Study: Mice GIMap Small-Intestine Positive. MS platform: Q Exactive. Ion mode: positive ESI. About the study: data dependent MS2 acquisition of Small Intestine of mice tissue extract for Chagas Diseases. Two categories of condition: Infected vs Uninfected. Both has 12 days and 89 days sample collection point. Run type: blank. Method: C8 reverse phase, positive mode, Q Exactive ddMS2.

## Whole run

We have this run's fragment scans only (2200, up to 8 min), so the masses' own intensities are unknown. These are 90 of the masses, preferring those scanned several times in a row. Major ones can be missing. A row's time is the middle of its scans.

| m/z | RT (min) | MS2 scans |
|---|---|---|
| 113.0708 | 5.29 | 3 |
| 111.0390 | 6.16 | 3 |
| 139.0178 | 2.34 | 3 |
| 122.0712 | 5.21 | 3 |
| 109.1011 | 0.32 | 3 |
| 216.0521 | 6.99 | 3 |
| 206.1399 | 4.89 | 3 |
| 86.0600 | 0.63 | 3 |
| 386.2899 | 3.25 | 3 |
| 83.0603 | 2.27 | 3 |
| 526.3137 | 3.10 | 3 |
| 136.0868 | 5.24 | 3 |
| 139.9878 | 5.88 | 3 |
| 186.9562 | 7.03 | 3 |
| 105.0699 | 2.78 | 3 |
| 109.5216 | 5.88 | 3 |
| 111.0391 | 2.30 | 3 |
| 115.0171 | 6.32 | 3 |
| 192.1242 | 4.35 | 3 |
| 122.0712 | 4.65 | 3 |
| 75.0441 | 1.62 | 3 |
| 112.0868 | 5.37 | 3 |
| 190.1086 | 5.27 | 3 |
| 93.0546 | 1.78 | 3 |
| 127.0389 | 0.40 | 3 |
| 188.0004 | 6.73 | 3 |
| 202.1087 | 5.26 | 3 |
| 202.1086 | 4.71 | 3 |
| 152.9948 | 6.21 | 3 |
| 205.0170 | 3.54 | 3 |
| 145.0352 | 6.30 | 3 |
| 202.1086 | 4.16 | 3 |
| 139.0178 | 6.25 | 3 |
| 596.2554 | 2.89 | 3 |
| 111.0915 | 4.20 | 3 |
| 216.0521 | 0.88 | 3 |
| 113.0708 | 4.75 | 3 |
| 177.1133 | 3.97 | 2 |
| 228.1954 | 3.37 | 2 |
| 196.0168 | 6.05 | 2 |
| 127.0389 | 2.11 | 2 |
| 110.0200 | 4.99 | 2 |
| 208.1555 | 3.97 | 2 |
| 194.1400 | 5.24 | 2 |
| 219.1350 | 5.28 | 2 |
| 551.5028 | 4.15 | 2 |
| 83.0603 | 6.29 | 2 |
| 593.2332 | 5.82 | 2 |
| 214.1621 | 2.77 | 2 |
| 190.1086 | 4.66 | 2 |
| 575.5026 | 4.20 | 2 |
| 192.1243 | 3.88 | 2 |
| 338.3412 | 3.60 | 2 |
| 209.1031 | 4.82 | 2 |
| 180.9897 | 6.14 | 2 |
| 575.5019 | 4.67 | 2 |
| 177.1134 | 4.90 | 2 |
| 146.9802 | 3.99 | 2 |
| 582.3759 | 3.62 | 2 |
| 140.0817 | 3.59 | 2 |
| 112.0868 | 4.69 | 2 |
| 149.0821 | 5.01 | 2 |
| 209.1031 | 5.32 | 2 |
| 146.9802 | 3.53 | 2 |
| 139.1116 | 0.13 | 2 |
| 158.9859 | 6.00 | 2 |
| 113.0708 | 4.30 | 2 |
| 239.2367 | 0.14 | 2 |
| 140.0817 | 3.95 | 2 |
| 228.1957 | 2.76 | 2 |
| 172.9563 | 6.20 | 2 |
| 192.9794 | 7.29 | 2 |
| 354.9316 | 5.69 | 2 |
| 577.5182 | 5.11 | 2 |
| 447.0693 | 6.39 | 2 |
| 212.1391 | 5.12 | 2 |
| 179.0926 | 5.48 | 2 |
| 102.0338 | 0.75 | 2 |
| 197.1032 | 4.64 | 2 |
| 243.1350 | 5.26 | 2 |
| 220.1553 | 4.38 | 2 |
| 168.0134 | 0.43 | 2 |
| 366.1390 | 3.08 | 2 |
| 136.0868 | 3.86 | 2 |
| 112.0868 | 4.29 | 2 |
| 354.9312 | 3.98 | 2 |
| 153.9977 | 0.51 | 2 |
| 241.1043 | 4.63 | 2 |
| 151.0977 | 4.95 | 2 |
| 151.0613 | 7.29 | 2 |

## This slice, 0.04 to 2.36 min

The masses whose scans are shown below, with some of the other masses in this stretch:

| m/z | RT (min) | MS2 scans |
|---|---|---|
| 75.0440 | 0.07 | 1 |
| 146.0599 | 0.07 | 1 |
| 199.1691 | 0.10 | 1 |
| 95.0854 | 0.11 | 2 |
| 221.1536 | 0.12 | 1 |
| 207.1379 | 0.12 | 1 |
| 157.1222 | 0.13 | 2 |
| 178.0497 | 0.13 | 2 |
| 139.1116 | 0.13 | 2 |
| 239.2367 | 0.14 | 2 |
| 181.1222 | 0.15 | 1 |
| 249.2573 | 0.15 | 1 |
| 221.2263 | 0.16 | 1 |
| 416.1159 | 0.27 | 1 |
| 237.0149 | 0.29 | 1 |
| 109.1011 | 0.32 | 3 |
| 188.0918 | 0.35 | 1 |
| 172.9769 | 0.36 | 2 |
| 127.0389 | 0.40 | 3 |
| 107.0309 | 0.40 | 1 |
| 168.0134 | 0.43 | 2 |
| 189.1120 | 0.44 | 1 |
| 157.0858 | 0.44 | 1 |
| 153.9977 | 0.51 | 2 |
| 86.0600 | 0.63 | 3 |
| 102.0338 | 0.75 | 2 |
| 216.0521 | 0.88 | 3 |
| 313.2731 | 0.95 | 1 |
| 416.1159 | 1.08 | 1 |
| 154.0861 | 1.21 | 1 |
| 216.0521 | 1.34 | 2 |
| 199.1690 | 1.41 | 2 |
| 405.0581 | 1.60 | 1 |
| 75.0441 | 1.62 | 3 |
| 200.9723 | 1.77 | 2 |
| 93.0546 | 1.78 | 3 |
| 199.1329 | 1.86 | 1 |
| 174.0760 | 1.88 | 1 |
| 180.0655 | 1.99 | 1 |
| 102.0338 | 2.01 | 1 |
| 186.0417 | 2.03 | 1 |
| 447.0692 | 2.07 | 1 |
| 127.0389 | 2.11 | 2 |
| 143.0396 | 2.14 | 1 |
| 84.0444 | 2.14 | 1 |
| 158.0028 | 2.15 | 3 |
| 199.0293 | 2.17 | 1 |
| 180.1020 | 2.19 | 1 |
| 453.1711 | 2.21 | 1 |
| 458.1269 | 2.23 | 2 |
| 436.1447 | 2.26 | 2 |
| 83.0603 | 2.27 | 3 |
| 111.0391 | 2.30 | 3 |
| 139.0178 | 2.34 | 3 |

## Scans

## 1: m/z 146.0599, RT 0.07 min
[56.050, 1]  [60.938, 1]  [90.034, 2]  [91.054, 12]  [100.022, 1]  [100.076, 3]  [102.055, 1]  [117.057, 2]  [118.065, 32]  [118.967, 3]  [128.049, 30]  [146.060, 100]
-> The ion is C9H8NO+. Confidence 1.00.
Assigned peaks:
146.060: C9H8NO+ (precursor)
128.049: C9H6N+ (H2O lost)
118.065: C8H8N+ (CO lost)
91.054: C7H7+ (C2HNO lost)
90.034: C6H4N+ (C3H4O lost)

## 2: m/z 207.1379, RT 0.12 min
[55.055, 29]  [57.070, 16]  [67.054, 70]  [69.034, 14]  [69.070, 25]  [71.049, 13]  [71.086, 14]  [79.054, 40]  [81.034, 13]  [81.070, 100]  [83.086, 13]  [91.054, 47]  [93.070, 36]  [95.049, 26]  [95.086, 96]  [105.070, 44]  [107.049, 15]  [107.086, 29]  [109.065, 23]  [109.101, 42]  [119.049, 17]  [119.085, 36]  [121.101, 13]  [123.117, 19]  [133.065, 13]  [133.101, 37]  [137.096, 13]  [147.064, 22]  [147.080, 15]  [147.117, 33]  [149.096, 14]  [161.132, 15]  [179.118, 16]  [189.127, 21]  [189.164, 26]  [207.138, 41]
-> The ion is C13H19O2+. Confidence 0.99.
Assigned peaks:
207.138: C13H19O2+ (precursor)
189.127: C13H17O+ (H2O lost)
161.132: C12H17+ (CH2O2 lost)
149.096: C10H13O+ (C3H6O lost)
147.117: C11H15+ (C2H4O2 lost)
147.080: C10H11O+ (C3H8O lost)
137.096: C9H13O+ (C4H6O lost)
133.101: C10H13+ (C3H6O2 lost)
133.065: C9H9O+ (C4H10O lost)
123.117: C9H15+ (C4H4O2 lost)
121.101: C9H13+ (C4H6O2 lost)
119.085: C9H11+ (C4H8O2 lost)
119.049: C8H7O+ (C5H12O lost)
109.101: C8H13+ (C5H6O2 lost)
109.065: C7H9O+ (C6H10O lost)
107.086: C8H11+
107.049: C7H7O+
105.070: C8H9+
95.086: C7H11+
95.049: C6H7O+
93.070: C7H9+
91.054: C7H7+
83.086: C6H11+
81.070: C6H9+
81.034: C5H5O+
79.054: C6H7+
71.086: C5H11+
71.049: C4H7O+
69.070: C5H9+
69.034: C4H5O+
67.054: C5H7+
57.070: C4H9+
55.055: C4H7+

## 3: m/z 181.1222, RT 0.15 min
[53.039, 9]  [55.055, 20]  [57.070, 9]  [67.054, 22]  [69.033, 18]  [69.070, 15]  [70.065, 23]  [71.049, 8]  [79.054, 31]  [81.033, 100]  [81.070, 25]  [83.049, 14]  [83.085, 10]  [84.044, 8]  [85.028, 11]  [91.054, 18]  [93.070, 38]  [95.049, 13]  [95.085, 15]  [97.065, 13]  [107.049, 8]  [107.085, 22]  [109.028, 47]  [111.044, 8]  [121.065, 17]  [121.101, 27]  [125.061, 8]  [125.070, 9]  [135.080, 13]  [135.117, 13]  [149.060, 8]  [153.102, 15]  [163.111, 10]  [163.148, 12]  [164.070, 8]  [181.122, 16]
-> Level 4: C11H17O2+.
Assigned peaks:
181.122: C11H17O2+ (precursor)
163.111: C11H15O+ (H2O lost)
135.117: C10H15+ (CH2O2 lost)
135.080: C9H11O+ (C2H6O lost)
125.061: C7H9O2+ (C4H8 lost)
121.101: C9H13+ (C2H4O2 lost)
121.065: C8H9O+ (C3H8O lost)
111.044: C6H7O2+ (C5H10 lost)
109.028: C6H5O2+ (C5H12 lost)
107.085: C8H11+ (C3H6O2 lost)
107.049: C7H7O+ (C4H10O lost)
97.065: C6H9O+ (C5H8O lost)
95.085: C7H11+ (C4H6O2 lost)
95.049: C6H7O+ (C5H10O lost)
93.070: C7H9+ (C4H8O2 lost)
91.054: C7H7+ (C4H10O2 lost)
85.028: C4H5O2+ (C7H12 lost)
83.085: C6H11+ (C5H6O2 lost)
83.049: C5H7O+ (C6H10O lost)
81.070: C6H9+
81.033: C5H5O+
79.054: C6H7+
71.049: C4H7O+
69.070: C5H9+
69.033: C4H5O+
67.054: C5H7+
57.070: C4H9+
55.055: C4H7+
53.039: C4H5+

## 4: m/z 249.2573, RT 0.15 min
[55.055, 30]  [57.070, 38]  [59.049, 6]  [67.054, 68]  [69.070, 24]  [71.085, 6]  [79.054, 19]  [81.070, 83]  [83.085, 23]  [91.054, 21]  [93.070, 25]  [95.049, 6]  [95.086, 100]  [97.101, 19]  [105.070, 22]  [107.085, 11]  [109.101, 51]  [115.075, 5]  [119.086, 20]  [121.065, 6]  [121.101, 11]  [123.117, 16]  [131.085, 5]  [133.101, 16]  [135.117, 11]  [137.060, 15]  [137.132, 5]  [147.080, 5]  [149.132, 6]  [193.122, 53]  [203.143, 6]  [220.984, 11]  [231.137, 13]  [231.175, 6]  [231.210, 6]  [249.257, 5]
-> The ion is C18H33+. Confidence 1.00.
Assigned peaks:
249.257: C18H33+ (precursor)
149.132: C11H17+
137.132: C10H17+
135.117: C10H15+
123.117: C9H15+
121.101: C9H13+
109.101: C8H13+
107.085: C8H11+
97.101: C7H13+
95.086: C7H11+
93.070: C7H9+
83.085: C6H11+
81.070: C6H9+
79.054: C6H7+
71.085: C5H11+
69.070: C5H9+
67.054: C5H7+
57.070: C4H9+
55.055: C4H7+

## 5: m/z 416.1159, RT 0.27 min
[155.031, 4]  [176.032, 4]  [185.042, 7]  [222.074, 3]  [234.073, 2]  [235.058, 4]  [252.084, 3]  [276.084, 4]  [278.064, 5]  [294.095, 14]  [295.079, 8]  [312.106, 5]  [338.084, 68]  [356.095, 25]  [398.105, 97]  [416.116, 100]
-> Likely formula C15H23NO11 ([M+Na]+, ion C15H23NNaO11+). Confidence 0.95.
Structure candidates for C15H23NO11 [M+Na]+, most likely first:
8% CC(=O)NC1C(O)CC(O)(C(=O)O)OC1C(O)C(COC(C)=O)OC(C)=O
8% CC(=O)NC1C(O)CC(O)(C(=O)O)OC1C(OC(C)=O)C(O)COC(C)=O
84% not listed
Assigned peaks:
416.116: C15H23NNaO11+ (precursor)
398.105: C15H21NNaO10+ (H2O lost)
356.095: C13H19NNaO9+ (C2H4O2 lost)
338.084: C13H17NNaO8+ (C2H6O3 lost)
312.106: C12H19NNaO7+
295.079: C12H16NaO7+
294.095: C12H17NNaO6+
278.064: C11H13NNaO6+
276.084: C12H15NNaO5+
235.058: C10H12NaO5+
185.042: C6H10NaO5+
176.032: C7H7NNaO3+
155.031: C5H8NaO4+

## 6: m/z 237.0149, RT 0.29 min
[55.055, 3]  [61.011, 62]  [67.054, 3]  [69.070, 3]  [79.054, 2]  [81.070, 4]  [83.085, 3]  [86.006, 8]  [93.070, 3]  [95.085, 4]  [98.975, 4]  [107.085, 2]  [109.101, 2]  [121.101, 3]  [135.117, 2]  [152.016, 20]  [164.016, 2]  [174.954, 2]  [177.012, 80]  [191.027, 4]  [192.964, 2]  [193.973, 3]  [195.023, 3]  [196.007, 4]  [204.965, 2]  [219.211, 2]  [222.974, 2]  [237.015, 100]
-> Likely formula C10H8N2OS2 ([M+H]+, ion C10H9N2OS2+). Confidence 0.98. Class: Benzothiazoles.
Structure candidates for C10H8N2OS2 [M+H]+, most likely first:
21% 2-(4,5-dihydro-1,3-thiazol-2-yl)-1,3-benzothiazol-6-ol, Oc1ccc2nc(C3=NCCS3)sc2c1
5% 2-(4,5-dihydro-1,3-thiazol-2-yl)-1,3-benzothiazol-4-ol, Oc1cccc2sc(C3=NCCS3)nc12
5% 2-(4,5-dihydro-1,3-thiazol-2-yl)-1,2-benzothiazol-3-one, O=c1c2ccccc2sn1C1=NCCS1
3% Oc1cccc2nc(C3=NCCS3)sc12 (in silico)
66% not listed
Assigned peaks:
237.015: C10H9N2OS2+ (precursor)
191.027: C9H7N2OS+ (CH2S lost)
177.012: C8H5N2OS+ (C2H4S lost)
152.016: C7H6NOS+ (C3H3NS lost)
86.006: C3H4NS+
61.011: C2H5S+

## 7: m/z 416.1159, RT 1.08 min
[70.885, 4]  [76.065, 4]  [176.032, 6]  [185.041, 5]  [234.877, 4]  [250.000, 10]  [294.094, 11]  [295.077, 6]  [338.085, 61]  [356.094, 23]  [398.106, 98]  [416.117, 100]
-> Likely formula C15H23NO11 ([M+Na]+, ion C15H23NNaO11+). Confidence 0.95.
Structure candidates for C15H23NO11 [M+Na]+, most likely first:
11% CC(=O)NC1C(O)CC(O)(C(=O)O)OC1C(O)C(COC(C)=O)OC(C)=O
10% CC(=O)NC1C(O)CC(O)(C(=O)O)OC1C(OC(C)=O)C(O)COC(C)=O
79% not listed
Assigned peaks:
416.117: C15H23NNaO11+ (precursor)
398.106: C15H21NNaO10+ (H2O lost)
356.094: C13H19NNaO9+ (C2H4O2 lost)
338.085: C13H17NNaO8+ (C2H6O3 lost)
294.094: C12H17NNaO6+
176.032: C7H7NNaO3+

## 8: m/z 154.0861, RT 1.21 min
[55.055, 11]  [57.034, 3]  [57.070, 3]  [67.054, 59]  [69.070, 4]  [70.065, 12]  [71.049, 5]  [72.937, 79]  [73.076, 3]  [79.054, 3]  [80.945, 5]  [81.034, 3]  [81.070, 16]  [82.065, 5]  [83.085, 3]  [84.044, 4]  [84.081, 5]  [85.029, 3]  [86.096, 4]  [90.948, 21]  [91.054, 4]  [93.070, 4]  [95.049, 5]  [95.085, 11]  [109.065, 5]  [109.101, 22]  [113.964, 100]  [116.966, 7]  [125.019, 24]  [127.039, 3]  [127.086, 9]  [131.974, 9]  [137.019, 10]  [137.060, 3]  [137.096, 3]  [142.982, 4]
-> The ion is C8H12NO2+. A better scan would help confirm this. Some main peaks are unassigned, so the spectrum may be mixed.

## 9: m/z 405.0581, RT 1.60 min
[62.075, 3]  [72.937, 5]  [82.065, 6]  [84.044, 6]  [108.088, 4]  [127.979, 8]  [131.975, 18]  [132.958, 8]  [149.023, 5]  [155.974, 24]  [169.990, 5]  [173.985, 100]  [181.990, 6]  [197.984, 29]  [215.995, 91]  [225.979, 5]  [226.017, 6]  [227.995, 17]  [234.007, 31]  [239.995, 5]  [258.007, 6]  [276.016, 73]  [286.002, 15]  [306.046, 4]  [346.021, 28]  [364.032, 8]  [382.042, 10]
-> Precursor loses C5H7NO3 to 276.016. Small ions: 84.044 C4H6NO+, 82.065 C5H8N+. Formula: undetermined. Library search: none.

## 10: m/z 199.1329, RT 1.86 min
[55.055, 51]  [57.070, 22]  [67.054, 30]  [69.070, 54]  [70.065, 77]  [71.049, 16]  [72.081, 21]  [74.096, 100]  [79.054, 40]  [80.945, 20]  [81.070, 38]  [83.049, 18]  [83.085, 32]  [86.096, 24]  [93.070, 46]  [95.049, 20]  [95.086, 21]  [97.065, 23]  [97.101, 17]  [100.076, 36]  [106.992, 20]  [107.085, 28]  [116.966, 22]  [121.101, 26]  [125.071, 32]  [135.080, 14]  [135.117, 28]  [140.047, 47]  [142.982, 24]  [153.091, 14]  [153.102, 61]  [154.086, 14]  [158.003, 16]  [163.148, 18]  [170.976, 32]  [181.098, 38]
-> Precursor loses C2H6O to 153.091, CH2O2 + H2O to 135.117. Small ions: 154.086 C8H12NO2+, 153.102 C8H13N2O+, 135.117 C10H15+, 125.071 C6H9N2O+, 121.101 C9H13+, 107.085 C8H11+, 97.101 C7H13+, 97.065 C6H9O+, 95.086 C7H11+, 95.049 C6H7O+, 93.070 C7H9+, 83.085 C6H11+, 83.049 C5H7O+, 81.070 C6H9+, 79.054 C6H7+, 74.096 C4H12N+, 71.049 C4H7O+, 69.070 C5H9+, 67.054 C5H7+, 57.070 C4H9+, 55.055 C4H7+. Formula: undetermined. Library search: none.

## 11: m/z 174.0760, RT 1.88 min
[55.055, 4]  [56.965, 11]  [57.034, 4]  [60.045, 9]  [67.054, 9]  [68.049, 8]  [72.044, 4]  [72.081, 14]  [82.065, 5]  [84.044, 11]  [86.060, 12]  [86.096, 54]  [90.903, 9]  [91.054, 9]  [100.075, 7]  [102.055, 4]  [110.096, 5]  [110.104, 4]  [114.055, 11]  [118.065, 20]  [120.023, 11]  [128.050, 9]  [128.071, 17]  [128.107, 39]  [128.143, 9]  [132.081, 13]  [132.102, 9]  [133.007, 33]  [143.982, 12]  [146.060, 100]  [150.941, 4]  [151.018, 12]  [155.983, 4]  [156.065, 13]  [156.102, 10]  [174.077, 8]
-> Tentative composition C7H12NO4+. The call may need more than this one scan.

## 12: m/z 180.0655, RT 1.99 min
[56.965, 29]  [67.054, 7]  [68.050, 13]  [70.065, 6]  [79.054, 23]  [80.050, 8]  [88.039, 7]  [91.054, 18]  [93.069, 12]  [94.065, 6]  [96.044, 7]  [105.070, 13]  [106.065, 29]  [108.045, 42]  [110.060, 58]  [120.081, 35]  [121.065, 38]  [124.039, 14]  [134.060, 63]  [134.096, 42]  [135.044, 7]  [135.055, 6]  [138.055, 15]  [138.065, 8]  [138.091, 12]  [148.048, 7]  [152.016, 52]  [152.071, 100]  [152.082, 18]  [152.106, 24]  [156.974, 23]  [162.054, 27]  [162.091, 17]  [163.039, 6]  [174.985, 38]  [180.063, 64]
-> Precursor loses H2O to 162.054, CO to 152.071, CH2O2 to 134.060, C2H2O3 to 106.065. Ranked ion formulas (unconfirmed): C9H10NO3+, score 0.91. If right, neutral C9H9NO3, [M+H]+. If C9H10NO3+: assigned ions: 163.039 C9H7O3+, 162.054 C9H8NO2+, 152.071 C8H10NO2+, 138.055 C7H8NO2+, 135.044 C8H7O2+, 134.060 C8H8NO+, 124.039 C6H6NO2+, 121.065 C8H9O+, 110.060 C6H8NO+, 108.045 C6H6NO+, 106.065 C7H8N+, 105.070 C8H9+, 96.044 C5H6NO+, 94.065 C6H8N+, 93.069 C7H9+, 91.054 C7H7+, 88.039 C3H6NO2+, 80.050 C5H6N+, 79.054 C6H7+, 68.050 C4H6N+, 67.054 C5H7+. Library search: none.

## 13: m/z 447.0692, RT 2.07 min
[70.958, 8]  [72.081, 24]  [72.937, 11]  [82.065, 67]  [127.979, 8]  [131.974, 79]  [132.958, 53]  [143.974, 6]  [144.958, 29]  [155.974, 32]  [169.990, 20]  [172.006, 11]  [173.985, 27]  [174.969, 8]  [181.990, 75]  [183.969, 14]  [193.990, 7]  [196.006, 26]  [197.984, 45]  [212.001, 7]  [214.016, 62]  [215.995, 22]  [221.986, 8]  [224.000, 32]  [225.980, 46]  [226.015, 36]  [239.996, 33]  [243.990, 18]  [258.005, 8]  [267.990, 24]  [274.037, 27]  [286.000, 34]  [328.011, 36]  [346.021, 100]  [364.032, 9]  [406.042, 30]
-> Precursor loses C8H13NO5 to 243.990. Small ions: 82.065 C5H8N+, 72.081 C4H10N+. Formula: undetermined. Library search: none.

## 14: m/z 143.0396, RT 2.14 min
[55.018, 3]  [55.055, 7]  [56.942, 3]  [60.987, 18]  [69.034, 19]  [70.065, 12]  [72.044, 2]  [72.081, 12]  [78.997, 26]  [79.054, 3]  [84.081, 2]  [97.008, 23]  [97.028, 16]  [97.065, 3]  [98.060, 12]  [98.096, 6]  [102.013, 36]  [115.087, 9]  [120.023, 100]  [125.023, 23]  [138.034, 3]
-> Small ions: 98.060 C5H8NO+, 70.065 C4H8N+, 69.034 C4H5O+. Formula: undetermined. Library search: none.

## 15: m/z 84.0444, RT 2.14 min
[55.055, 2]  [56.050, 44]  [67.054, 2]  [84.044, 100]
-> Likely formula C4H5NO ([M+H]+, ion C4H6NO+). Confidence 0.80.
Assigned peaks:
84.044: C4H6NO+ (precursor)
56.050: C3H6N+ (CO lost)

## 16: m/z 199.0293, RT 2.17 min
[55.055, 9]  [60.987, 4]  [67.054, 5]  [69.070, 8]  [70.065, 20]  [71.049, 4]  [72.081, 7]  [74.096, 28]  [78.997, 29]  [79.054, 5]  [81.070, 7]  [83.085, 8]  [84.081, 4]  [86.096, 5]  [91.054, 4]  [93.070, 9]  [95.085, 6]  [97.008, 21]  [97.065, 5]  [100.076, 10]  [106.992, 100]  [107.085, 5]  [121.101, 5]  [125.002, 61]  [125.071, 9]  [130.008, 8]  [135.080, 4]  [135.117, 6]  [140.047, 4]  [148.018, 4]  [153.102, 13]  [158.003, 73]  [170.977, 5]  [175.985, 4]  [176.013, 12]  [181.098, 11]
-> Small ions: 55.055 C4H7+. Formula: undetermined. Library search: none.

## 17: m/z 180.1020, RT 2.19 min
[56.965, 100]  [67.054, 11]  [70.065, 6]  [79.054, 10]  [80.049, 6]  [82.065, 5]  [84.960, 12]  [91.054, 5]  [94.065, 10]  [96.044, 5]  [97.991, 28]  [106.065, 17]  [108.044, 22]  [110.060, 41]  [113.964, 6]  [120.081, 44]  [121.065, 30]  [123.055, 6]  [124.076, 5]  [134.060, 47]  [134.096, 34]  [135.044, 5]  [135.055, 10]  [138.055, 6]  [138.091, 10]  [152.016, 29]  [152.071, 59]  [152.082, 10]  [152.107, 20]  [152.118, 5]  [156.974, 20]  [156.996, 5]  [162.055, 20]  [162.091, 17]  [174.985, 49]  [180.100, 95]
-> Precursor loses C2H4 to 152.071, CH2O2 to 134.096, C2H6O to 134.060, C2H4O2 to 120.081. Small ions: 162.091 C10H12NO+, 152.107 C9H14NO+, 152.082 C7H10N3O+, 152.071 C8H10NO2+, 138.091 C8H12NO+, 138.055 C7H8NO2+, 134.096 C9H12N+, 124.076 C7H10NO+, 123.055 C6H7N2O+, 121.065 C8H9O+, 120.081 C8H10N+, 110.060 C6H8NO+, 108.044 C6H6NO+, 106.065 C7H8N+, 94.065 C6H8N+, 91.054 C7H7+, 82.065 C5H8N+, 80.049 C5H6N+, 79.054 C6H7+, 70.065 C4H8N+, 67.054 C5H7+. Often a marker: 120.081 (phenylalanine immonium); isomers are possible. Formula: undetermined. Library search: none.

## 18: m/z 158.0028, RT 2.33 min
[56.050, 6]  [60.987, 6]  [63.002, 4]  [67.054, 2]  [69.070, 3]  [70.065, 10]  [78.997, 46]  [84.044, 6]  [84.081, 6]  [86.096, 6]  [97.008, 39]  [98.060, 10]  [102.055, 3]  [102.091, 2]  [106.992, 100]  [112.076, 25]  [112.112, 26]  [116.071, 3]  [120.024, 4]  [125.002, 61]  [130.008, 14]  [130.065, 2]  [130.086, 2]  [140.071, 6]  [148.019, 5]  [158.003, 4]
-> Precursor loses CO to 130.008. Formula: undetermined. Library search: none.

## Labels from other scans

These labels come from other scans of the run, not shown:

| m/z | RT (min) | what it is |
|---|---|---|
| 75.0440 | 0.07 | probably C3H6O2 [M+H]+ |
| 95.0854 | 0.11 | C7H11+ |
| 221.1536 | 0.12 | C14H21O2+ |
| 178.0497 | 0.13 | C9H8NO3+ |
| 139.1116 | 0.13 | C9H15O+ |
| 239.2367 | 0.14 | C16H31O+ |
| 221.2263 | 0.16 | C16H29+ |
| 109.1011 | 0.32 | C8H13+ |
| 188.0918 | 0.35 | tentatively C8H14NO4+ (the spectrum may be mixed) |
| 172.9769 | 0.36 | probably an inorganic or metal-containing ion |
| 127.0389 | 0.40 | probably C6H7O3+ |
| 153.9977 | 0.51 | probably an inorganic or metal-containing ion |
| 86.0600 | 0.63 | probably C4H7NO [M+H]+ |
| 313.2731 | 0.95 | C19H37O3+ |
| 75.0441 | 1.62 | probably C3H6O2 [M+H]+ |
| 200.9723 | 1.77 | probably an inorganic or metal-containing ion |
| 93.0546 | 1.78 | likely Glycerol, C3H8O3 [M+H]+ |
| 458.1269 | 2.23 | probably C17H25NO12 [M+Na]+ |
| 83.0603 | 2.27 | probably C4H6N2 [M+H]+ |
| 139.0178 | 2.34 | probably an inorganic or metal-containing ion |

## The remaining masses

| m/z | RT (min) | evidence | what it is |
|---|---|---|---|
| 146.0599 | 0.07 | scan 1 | C9H8NO+ |
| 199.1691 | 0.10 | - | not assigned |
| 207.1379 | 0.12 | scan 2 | C13H19O2+ |
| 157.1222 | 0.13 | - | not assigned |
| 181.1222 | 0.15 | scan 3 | C11H17O2+ |
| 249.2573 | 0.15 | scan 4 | C18H33+ |
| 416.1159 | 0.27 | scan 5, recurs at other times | probably C15H23NO11 [M+Na]+ (perhaps background, or a peak's tail) |
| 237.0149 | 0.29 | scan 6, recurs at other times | probably C10H8N2OS2 [M+H]+ (perhaps background, or a peak's tail) |
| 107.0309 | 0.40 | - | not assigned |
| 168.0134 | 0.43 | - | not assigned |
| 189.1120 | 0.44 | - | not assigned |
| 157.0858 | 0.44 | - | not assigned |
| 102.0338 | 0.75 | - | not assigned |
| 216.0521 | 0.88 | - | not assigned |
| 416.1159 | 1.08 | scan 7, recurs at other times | probably C15H23NO11 [M+Na]+ (perhaps background, or a peak's tail) |
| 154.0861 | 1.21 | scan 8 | probably C8H12NO2+ (the spectrum may be mixed) |
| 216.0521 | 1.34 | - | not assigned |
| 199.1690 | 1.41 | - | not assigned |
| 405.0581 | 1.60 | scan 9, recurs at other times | not assigned (perhaps background, or a peak's tail) |
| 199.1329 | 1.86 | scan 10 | not assigned |
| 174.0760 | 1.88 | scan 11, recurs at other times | tentatively C7H12NO4+ (perhaps background, or a peak's tail) |
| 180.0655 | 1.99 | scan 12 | not assigned |
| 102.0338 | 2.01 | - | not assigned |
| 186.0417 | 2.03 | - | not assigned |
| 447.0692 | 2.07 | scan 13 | not assigned |
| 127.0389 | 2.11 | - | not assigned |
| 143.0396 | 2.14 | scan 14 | not assigned |
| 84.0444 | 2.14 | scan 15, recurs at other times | probably C4H5NO [M+H]+ (perhaps background, or a peak's tail) |
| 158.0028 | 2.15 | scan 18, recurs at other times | not assigned (perhaps background, or a peak's tail) |
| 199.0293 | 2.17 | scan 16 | not assigned |
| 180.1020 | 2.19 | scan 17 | not assigned |
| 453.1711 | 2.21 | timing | probably [M+NH4]+ of the molecule that gives 458.1269 (C17H25NO12) |
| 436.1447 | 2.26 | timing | probably [M+H]+ of the molecule that gives 458.1269 (C17H25NO12) |
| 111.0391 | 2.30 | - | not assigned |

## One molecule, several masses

- At 2.23 min, 3 masses probably come from one molecule, C17H25NO12: 458.1269 [M+Na]+, 436.1447 [M+H]+ and 453.1711 [M+NH4]+.